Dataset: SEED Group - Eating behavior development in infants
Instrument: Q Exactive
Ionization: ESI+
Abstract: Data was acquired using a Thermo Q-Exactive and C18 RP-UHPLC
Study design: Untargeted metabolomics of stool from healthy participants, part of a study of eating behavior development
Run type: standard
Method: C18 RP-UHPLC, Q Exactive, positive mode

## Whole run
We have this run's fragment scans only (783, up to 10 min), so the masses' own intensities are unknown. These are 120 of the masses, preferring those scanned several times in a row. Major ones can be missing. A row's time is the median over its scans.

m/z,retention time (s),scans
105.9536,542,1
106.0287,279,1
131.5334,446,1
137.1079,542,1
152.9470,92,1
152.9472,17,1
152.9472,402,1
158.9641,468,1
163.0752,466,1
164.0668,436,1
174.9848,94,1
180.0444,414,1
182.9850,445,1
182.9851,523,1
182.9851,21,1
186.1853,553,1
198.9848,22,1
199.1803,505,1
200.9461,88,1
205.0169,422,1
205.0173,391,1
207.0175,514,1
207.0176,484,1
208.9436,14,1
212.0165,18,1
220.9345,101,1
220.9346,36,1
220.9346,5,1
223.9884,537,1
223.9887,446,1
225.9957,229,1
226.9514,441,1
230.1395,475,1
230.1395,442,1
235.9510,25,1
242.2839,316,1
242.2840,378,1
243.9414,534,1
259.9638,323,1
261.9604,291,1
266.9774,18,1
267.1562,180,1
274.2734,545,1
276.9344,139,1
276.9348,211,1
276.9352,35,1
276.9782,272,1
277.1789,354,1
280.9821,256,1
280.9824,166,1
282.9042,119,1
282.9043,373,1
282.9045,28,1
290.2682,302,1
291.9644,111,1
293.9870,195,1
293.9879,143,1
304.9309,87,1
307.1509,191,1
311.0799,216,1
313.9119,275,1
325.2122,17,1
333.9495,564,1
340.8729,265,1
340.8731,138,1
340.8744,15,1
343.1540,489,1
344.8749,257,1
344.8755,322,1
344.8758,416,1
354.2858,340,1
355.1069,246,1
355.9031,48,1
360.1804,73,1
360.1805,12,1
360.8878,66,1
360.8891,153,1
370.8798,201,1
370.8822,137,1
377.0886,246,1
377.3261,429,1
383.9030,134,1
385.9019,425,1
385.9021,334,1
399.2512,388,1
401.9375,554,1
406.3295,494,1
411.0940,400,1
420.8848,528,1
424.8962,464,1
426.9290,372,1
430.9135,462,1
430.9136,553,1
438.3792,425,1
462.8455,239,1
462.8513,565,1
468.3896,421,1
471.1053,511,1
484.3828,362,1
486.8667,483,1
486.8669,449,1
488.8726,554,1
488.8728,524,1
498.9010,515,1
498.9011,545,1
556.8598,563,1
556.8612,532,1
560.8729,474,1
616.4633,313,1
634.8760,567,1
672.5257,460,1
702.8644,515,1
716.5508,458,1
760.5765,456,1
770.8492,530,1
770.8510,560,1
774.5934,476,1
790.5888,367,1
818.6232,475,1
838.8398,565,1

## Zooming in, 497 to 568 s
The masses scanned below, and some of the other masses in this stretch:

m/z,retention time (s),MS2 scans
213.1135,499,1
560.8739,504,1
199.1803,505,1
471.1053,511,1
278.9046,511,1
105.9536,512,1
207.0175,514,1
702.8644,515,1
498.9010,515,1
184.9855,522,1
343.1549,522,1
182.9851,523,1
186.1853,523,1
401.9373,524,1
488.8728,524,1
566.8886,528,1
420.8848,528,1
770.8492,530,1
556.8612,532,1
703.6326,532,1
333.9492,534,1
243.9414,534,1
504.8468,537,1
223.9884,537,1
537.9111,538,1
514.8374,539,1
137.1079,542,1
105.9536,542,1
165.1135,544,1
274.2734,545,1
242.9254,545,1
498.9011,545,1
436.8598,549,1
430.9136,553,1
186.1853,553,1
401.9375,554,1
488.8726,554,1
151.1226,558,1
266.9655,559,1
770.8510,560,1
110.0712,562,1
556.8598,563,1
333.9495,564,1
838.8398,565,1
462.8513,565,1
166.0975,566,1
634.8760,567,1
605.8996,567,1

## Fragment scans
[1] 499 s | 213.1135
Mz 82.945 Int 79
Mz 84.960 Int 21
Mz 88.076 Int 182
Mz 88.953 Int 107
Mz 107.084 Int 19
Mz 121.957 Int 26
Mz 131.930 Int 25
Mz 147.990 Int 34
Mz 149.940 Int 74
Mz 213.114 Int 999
No annotation.

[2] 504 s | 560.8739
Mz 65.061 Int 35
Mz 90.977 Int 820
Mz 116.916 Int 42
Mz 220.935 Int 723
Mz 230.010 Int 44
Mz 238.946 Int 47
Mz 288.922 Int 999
Likely inorganic or metal-containing ion. Confidence 0.80.

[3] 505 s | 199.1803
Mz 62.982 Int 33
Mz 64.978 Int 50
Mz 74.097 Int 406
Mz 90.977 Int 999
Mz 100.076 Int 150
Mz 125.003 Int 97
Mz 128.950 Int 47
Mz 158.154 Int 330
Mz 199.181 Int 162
Ion formula probably C11H23N2O+.

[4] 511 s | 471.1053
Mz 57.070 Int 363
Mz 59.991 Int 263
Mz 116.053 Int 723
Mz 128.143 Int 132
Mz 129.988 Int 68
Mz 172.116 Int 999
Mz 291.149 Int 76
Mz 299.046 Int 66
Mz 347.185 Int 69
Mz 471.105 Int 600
Probably not a sample metabolite as such: aluminium adduct ion, AlC17H25O12Na+. Confidence 0.61.

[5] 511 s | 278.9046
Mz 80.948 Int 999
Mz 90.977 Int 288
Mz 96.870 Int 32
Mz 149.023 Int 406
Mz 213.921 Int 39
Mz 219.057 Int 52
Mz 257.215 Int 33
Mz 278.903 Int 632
Likely inorganic or metal-containing ion. Confidence 0.80.

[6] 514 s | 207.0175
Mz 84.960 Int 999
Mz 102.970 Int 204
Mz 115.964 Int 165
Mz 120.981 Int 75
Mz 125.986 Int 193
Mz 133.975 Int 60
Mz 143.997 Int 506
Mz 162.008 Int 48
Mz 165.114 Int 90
Likely inorganic or metal-containing ion. Confidence 0.80.

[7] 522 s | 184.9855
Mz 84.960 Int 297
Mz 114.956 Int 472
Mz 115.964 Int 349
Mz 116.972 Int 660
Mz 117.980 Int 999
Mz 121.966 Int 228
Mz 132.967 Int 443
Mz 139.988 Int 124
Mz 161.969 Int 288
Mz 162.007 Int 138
Likely inorganic or metal-containing ion. Confidence 0.80.

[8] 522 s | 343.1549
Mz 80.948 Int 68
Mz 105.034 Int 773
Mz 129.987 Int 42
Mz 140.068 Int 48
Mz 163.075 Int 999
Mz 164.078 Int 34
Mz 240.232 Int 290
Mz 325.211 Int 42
Formula candidates: C20H23O5+, score 0.15.

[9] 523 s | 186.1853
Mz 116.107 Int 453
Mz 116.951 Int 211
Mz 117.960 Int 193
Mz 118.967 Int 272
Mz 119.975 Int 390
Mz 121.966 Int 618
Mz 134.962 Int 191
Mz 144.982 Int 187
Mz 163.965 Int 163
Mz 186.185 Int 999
C11H24NO+; most likely C11H23NO as [M+H]+. No structure assigned. Much of the strong signal is not assigned to this ion.

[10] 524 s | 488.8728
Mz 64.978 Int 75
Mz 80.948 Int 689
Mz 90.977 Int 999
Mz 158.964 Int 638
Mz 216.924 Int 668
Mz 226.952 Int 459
Likely inorganic or metal-containing ion. Confidence 0.80.

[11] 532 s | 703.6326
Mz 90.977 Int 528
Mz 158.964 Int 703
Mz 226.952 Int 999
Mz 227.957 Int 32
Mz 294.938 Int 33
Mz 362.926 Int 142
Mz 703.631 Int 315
The ion is C42H84N2NaO4+. This ion alone may not settle the call. Much of the strong signal is not assigned to this ion.

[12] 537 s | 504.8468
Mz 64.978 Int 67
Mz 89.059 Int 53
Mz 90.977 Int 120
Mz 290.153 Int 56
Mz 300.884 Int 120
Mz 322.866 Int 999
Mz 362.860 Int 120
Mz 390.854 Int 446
Likely inorganic or metal-containing ion. Confidence 0.80.

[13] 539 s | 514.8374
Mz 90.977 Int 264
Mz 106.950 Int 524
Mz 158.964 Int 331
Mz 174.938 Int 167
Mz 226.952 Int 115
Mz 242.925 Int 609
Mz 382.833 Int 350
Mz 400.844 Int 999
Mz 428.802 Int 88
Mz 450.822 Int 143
Likely inorganic or metal-containing ion. Confidence 0.65.

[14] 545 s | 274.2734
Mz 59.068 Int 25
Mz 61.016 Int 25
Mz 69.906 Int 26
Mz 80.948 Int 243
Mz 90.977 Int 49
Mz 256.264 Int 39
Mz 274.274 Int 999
Ion formula probably C16H36NO2+.

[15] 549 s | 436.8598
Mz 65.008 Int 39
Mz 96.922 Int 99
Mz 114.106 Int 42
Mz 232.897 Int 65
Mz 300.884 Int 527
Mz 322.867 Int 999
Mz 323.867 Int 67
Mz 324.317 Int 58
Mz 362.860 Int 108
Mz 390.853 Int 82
Likely inorganic or metal-containing ion. Confidence 0.80.

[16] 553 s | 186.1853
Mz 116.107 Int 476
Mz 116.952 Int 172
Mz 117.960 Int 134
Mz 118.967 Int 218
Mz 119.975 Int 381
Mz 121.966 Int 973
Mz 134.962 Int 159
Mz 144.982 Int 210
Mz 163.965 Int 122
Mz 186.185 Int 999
C11H24NO+; most likely C11H23NO as [M+H]+. No structure assigned. Much of the strong signal is not assigned to this ion.

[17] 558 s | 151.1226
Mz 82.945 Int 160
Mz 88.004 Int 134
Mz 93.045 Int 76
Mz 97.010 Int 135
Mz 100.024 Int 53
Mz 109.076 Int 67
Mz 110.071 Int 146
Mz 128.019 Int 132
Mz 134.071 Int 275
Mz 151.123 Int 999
Ion formula probably C9H15N2+. This spectrum alone may not be enough to confirm it.

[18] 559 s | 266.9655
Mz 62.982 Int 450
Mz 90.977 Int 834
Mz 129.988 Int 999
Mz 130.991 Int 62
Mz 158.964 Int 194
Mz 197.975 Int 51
Likely inorganic or metal-containing ion. Confidence 0.80.

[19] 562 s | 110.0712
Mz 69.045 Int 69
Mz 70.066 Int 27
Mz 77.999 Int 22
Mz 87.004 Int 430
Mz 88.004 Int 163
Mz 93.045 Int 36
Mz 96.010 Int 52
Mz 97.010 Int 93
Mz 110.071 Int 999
Ion formula probably C5H8N3+. This spectrum alone may not be enough to confirm it.

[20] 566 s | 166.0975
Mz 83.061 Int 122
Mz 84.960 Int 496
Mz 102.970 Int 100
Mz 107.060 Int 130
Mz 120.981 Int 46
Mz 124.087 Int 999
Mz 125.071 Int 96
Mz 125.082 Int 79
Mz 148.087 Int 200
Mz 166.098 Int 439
C8H12N3O+; most likely C8H11N3O as [M+H]+. No structure assigned. Confidence 0.87.
Peak assignments: m/z 166.098 precursor | m/z 148.087 C8H10N3+ (loss of H2O) | m/z 125.071 C6H9N2O+ (loss of C2H3N) | m/z 124.087 C6H10N3+ (loss of C2H2O) | m/z 107.060 C6H7N2+ (loss of C2H5NO) | m/z 83.061 C4H7N2+ (loss of C4H5NO)
Ranked candidates for C8H11N3O [M+H]+: N-(2,4-diaminophenyl)acetamide, CC(=O)Nc1ccc(N)cc1N: 0.05 | CC(=O)Nc1cnc(C)nc1C (in silico): 0.05 | N-(2,5-dimethylpyrimidin-4-yl)acetamide, CC(=O)Nc1nc(C)ncc1C (in silico): 0.03 | other: 0.87

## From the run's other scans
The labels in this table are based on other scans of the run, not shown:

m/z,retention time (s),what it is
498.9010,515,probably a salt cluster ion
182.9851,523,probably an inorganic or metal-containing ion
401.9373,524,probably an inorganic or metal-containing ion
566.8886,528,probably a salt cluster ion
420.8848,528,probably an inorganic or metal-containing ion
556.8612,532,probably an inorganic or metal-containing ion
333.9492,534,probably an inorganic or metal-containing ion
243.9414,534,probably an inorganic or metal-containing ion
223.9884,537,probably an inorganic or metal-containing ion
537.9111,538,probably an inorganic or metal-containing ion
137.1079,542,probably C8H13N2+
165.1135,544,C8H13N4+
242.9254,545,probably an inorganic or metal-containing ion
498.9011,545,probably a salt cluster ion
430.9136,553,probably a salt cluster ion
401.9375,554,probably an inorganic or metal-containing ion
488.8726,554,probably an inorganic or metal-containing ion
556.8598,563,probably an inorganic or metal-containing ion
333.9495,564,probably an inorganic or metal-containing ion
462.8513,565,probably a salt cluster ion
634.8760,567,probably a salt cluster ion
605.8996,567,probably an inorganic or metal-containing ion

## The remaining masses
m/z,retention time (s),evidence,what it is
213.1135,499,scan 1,unknown
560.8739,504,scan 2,probably an inorganic or metal-containing ion
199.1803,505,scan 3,tentatively C11H23N2O+
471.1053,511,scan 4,probably an aluminium adduct ion
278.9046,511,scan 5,probably an inorganic or metal-containing ion
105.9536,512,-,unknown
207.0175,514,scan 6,probably an inorganic or metal-containing ion
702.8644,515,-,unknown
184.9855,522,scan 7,probably an inorganic or metal-containing ion
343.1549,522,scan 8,unknown
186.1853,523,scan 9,probably C11H23NO [M+H]+ (the spectrum may be mixed)
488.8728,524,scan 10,probably an inorganic or metal-containing ion
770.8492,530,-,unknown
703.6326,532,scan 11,probably C42H84N2NaO4+ (the spectrum may be mixed)
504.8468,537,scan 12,probably an inorganic or metal-containing ion
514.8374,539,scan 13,probably an inorganic or metal-containing ion
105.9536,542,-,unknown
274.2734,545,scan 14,tentatively C16H36NO2+
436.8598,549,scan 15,probably an inorganic or metal-containing ion
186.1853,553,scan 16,probably C11H23NO [M+H]+ (the spectrum may be mixed)
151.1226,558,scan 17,tentatively C9H15N2+
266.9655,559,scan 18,probably an inorganic or metal-containing ion
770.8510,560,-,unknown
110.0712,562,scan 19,tentatively C5H8N3+
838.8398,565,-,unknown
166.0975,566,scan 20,probably C8H11N3O [M+H]+